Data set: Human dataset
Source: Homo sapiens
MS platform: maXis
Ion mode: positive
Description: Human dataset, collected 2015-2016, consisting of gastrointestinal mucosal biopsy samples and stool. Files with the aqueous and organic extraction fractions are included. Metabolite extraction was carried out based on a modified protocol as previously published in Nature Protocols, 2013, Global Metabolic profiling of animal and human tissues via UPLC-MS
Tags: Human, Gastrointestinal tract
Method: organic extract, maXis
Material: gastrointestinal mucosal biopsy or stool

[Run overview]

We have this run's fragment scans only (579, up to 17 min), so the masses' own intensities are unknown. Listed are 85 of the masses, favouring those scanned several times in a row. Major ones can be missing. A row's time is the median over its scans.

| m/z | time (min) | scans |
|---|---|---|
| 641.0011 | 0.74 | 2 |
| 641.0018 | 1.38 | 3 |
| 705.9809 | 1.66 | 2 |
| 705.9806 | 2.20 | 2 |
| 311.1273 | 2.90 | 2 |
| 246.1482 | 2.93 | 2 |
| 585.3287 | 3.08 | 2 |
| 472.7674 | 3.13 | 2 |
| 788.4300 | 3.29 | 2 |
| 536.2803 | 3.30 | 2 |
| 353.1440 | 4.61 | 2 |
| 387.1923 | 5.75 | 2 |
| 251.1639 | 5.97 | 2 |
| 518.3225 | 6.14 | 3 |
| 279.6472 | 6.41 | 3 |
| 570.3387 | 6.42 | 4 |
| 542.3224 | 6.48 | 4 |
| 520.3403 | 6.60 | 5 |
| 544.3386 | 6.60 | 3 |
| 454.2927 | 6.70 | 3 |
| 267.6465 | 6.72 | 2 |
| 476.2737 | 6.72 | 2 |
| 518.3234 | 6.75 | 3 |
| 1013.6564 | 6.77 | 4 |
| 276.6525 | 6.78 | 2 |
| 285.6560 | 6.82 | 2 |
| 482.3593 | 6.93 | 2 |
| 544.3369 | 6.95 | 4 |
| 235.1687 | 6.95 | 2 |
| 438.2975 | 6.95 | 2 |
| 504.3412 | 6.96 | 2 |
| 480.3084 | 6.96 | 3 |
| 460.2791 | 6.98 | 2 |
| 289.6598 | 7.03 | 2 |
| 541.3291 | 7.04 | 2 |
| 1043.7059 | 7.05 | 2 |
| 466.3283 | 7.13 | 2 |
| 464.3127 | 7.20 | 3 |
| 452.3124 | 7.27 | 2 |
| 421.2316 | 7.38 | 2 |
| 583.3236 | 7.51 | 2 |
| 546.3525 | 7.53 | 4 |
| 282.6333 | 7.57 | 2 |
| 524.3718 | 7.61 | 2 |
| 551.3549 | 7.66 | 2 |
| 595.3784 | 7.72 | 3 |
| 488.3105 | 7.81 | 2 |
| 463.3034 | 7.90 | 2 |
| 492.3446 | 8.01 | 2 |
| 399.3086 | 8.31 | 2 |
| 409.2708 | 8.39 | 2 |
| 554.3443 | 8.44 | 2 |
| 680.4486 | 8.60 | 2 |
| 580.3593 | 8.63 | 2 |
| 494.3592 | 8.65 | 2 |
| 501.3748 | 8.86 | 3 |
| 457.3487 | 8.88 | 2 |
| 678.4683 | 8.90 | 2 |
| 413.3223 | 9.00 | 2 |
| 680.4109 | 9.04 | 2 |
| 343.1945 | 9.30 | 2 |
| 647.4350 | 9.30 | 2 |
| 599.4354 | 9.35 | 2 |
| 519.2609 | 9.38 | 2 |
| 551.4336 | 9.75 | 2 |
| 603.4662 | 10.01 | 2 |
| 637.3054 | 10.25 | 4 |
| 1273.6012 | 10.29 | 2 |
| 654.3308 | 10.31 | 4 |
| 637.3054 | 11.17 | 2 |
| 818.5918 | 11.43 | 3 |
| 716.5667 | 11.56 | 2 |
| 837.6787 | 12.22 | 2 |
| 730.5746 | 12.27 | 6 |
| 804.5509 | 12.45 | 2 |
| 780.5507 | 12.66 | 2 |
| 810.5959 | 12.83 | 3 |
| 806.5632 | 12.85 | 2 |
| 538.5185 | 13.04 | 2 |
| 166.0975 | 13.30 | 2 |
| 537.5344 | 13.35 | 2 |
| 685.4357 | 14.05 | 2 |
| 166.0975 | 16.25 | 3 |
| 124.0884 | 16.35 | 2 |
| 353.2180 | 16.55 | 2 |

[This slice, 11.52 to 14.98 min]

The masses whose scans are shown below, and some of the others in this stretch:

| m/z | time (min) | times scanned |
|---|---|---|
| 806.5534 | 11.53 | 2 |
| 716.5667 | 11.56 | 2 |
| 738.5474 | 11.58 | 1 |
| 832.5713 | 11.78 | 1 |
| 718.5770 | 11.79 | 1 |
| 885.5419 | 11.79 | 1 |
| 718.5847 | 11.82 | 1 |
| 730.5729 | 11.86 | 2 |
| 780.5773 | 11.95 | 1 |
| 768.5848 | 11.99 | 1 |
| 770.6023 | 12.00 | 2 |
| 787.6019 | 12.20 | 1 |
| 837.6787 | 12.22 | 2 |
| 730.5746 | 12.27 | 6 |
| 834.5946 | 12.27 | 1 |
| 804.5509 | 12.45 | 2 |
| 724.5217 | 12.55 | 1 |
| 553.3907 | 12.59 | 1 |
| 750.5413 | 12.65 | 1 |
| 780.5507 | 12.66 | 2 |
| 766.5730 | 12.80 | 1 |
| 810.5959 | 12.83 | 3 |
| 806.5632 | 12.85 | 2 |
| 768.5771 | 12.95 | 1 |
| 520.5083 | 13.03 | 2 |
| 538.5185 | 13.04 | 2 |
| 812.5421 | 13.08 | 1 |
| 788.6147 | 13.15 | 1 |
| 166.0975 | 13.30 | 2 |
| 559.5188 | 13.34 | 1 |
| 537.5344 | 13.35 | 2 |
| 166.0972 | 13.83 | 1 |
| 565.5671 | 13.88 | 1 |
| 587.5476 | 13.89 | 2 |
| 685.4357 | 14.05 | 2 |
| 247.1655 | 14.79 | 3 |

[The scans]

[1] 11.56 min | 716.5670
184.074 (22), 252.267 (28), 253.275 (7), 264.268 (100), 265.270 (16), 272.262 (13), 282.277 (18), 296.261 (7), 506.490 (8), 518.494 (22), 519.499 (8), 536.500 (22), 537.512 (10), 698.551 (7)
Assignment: C40H78NO9+; most likely C40H77NO9 as [M+H]+. No structure assigned. Confidence 0.95. Likely class: Sphingolipids.
Annotated peaks:
- 698.551 = C40H76NO8+ loss of H2O
- 536.500 = C34H66NO3+ loss of C6H12O6
- 518.494 = C34H64NO2+ loss of C6H14O7
- 506.490 = C33H64NO2+
- 282.277 = C18H36NO+
- 264.268 = C18H34N+
- 252.267 = C17H34N+

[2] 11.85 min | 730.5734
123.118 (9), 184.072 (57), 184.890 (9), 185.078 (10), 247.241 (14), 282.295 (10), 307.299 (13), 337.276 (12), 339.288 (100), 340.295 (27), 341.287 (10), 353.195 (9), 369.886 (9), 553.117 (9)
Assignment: Ion formula C41H81NO7P+; adduct and structure open. Confidence 0.97. Likely class: Glycerophospholipids.
Annotated peaks:
- 339.288 = C21H39O3+
- 307.299 = C21H39O+
- 247.241 = C18H31+

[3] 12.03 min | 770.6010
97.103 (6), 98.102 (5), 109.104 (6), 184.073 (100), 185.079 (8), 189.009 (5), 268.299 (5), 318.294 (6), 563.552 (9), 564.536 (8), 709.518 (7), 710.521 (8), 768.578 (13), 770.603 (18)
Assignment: Ion formula probably C44H85NO7P+. Confidence 0.63.
Annotated peaks:
- 770.603 = precursor
- 564.536 = C36H70NO3+
- 563.552 = C41H71+
- 268.299 = C18H38N+

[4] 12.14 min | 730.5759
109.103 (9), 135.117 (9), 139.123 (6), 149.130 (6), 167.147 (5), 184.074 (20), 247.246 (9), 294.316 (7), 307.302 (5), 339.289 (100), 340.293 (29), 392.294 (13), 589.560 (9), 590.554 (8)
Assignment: Ion formula C41H81NO7P+; adduct and structure open. Confidence 0.99. Likely class: Glycerophospholipids.
Annotated peaks:
- 339.289 = C21H39O3+
- 294.316 = C20H40N+
- 135.117 = C10H15+

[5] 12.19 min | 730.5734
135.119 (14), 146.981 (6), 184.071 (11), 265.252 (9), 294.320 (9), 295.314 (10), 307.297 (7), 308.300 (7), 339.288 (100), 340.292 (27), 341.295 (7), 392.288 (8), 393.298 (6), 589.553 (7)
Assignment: Ion formula C41H81NO7P+; adduct and structure open. Confidence 0.99. Likely class: Glycerophospholipids.
Annotated peaks:
- 589.553 = C39H73O3+ loss of C2H8NO4P
- 393.298 = C24H41O4+
- 392.288 = C20H43NO4P+
- 339.288 = C21H39O3+
- 307.297 = C21H39O+
- 265.252 = C18H33O+

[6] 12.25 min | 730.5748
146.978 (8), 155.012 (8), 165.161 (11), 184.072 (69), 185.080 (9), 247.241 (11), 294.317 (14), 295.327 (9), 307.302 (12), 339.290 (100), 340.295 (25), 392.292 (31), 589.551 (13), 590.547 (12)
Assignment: Ion formula C41H81NO7P+; adduct and structure open. Confidence 0.99. Likely class: Glycerophospholipids.
Annotated peaks:
- 590.547 = C38H72NO3+ loss of C3H9O4P
- 589.551 = C39H73O3+ loss of C2H8NO4P
- 339.290 = C21H39O3+
- 247.241 = C18H31+
- 185.080 = C9H13O4+

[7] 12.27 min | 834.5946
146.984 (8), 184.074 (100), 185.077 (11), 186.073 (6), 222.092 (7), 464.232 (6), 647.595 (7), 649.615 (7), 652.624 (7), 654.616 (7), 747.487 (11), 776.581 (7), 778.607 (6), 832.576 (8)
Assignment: C48H85NO8P+; most likely C48H84NO8P as [M+H]+. No structure assigned. Confidence 0.83. Likely class: Glycerophospholipids.
Annotated peaks:
- 778.607 = C46H85NO6P+ loss of C2O2
- 654.616 = C44H80NO2+ loss of C4H5O6P
- 649.615 = C42H81O4+ loss of C6H4NO4P
- 647.595 = C42H79O4+ loss of C6H6NO4P
- 222.092 = C15H12NO+
- 146.984 = C4H4O4P+

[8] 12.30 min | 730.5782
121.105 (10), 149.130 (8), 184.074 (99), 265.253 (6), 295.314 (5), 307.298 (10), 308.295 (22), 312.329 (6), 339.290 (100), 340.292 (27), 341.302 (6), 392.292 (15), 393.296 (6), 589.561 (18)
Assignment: Ion formula C41H81NO7P+; adduct and structure open. Confidence 0.99. Likely class: Glycerophospholipids.
Annotated peaks:
- 341.302 = C21H41O3+
- 339.290 = C21H39O3+
- 308.295 = C20H38NO+
- 307.298 = C21H39O+
- 265.253 = C18H33O+

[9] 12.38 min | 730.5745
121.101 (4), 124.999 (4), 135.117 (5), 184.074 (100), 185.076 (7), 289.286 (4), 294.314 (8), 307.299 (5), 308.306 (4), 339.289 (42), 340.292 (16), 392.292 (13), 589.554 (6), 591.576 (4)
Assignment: Ion formula C41H81NO7P+; adduct and structure open. Confidence 0.99. Likely class: Glycerophospholipids.
Annotated peaks:
- 589.554 = C39H73O3+ loss of C2H8NO4P
- 339.289 = C21H39O3+
- 307.299 = C21H39O+
- 294.314 = C20H40N+
- 289.286 = C21H37+
- 135.117 = C10H15+
- 121.101 = C9H13+

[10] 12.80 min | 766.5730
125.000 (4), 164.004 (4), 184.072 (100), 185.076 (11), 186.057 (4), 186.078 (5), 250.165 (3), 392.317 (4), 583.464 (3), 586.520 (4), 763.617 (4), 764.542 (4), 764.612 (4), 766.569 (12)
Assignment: ether phosphatidylcholine; PC O-36:5; C44H80NO7P; [M+H]+.
Annotated peaks:
- 766.569 = precursor
- 392.317 = C24H42NO3+

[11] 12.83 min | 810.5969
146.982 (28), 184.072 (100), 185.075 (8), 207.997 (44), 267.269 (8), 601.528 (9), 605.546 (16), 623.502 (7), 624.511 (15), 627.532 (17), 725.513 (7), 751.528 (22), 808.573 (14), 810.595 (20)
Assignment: Ion formula C44H86NNaO8P+; adduct and structure open. Confidence 0.95. Likely class: Glycerophospholipids.
Annotated peaks:
- 810.595 = precursor
- 751.528 = C41H77NaO8P+ loss of C3H9N
- 725.513 = C39H75NaO8P+ loss of C5H11N
- 267.269 = C18H35O+
- 207.997 = C3H8NNaO6P+
- 146.982 = C2H5NaO4P+

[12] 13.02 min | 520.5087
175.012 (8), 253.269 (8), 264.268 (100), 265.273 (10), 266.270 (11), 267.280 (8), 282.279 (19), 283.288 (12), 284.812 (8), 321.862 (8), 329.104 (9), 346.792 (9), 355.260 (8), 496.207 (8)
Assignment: The fragments point to ceramide: Cer 18:1;O2/16:0, C34H67NO3, [M+H-H2O]+. Double-bond positions are not determined.
Annotated peaks:
- 282.279 = C18H36NO+
- 264.268 = C18H34N+

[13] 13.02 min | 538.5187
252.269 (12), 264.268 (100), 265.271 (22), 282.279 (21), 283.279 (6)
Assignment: Elutes with scan 12, and together they fit one molecule, C34H67NO3, as [M+H-H2O]+ there and [M+H]+ here. Fragments are those of a ceramide. Mass fits Cer 18:1;O2/16:0, C34H67NO3, as [M+H]+. Double-bond positions are not determined.
Annotated peaks:
- 282.279 = C18H36NO+
- 264.268 = C18H34N+
- 252.269 = C17H34N+

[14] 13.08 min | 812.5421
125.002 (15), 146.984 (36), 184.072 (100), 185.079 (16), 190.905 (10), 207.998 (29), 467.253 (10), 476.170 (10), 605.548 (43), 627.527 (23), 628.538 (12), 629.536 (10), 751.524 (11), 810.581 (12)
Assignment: Probably PS 38:4, C44H78NO10P, as [M+H]+. Confidence 0.83.
Annotated peaks:
- 751.524 = C43H76O8P+ loss of CH3NO2
- 628.538 = C37H75NO4P+ loss of C7H4O6
- 605.548 = C39H73O4+
- 476.170 = C20H31NO10P+
- 467.253 = C25H40O6P+
- 207.998 = C5H7NO6P+
- 185.079 = C9H13O4+
- 146.984 = C4H4O4P+

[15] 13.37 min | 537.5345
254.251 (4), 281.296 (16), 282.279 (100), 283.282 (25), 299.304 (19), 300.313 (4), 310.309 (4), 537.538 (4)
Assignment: C34H69N2O2+; most likely C34H68N2O2 as [M+H]+. No structure assigned. Confidence 0.95. Likely class: Fatty Acyls.
Annotated peaks:
- 537.538 = precursor
- 299.304 = C18H39N2O+
- 282.279 = C18H36NO+
- 281.296 = C18H37N2+
Candidates for C34H68N2O2 [M+H]+, with the chance of each:
- N-[2-(hexadecanoylamino)ethyl]hexadecanamide, CCCCCCCCCCCCCCCC(=O)NCCNC(=O)CCCCCCCCCCCCCCC, p=0.50
- something else, p=0.50

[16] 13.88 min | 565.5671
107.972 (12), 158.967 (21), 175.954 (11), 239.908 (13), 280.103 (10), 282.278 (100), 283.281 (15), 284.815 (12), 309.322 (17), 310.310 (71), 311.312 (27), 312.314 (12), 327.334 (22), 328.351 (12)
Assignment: Ranked ion formulas (unconfirmed): C36H73N2O2+ 0.13. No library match.

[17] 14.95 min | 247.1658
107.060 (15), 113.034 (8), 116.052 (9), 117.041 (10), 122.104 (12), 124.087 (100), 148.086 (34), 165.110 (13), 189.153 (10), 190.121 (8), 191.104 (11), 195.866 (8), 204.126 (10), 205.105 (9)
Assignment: Ion formula C12H19N6+; adduct and structure open. Confidence 0.97.
Annotated peaks:
- 191.104 = C8H11N6+ loss of C4H8
- 148.086 = C8H10N3+ loss of C4H9N3
- 124.087 = C6H10N3+ loss of C6H9N3
- 107.060 = C6H7N2+ loss of C6H12N4

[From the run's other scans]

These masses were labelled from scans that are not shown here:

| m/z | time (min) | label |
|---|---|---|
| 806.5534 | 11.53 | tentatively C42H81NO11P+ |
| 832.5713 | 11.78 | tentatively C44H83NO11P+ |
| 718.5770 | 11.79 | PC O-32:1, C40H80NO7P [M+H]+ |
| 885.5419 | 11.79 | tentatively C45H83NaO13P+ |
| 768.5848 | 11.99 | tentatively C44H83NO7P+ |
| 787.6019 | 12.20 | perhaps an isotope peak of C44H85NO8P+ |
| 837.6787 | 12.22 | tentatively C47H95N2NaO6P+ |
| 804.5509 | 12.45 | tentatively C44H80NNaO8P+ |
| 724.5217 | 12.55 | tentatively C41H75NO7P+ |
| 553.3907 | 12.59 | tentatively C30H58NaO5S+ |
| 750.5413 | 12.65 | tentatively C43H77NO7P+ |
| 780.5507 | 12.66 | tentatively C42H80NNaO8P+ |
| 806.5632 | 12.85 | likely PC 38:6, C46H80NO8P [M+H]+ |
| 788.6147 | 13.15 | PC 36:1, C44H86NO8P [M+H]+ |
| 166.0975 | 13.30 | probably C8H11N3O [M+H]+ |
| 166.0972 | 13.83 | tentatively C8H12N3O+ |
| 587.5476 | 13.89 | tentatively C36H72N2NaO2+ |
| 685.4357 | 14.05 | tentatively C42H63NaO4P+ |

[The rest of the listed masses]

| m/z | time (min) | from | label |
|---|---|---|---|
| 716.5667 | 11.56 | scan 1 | probably C40H77NO9 [M+H]+ |
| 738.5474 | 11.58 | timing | probably [M+Na]+ of the molecule that gives 716.5667 (C40H77NO9) |
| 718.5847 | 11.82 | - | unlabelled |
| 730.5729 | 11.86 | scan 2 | C41H81NO7P+ |
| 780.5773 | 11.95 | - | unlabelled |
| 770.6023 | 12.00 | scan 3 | tentatively C44H85NO7P+ |
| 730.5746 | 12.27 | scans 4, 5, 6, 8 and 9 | C41H81NO7P+ |
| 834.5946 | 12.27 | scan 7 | probably C48H84NO8P [M+H]+ |
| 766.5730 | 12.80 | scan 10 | PC O-36:5, C44H80NO7P [M+H]+ |
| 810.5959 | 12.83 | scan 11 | C44H86NNaO8P+ |
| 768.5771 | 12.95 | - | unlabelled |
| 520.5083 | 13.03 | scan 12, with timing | probably [M+H-H2O]+ of the molecule that gives 538.5185 (Cer 18:1;O2/16:0) |
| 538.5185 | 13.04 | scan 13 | Cer 18:1;O2/16:0, C34H67NO3 [M+H]+ |
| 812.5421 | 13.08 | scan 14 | likely PS 38:4, C44H78NO10P [M+H]+ |
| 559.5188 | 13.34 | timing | probably [M+Na]+ of the molecule that gives 537.5344 (C34H68N2O2) |
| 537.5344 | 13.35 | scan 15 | probably C34H68N2O2 [M+H]+ |
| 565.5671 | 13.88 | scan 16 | unlabelled |
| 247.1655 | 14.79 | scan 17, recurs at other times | C12H19N6+ (perhaps background, or a peak's tail) |

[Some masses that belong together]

- At 11.56 min, 2 masses probably come from one molecule, C40H77NO9: 716.5667 [M+H]+ and 738.5474 [M+Na]+.
- At 13.04 min, 2 masses probably come from one molecule, Cer 18:1;O2/16:0 (C34H67NO3): 538.5185 [M+H]+ and 520.5083 [M+H-H2O]+.
- At 13.35 min, 2 masses probably come from one molecule, C34H68N2O2: 537.5344 [M+H]+ and 559.5188 [M+Na]+.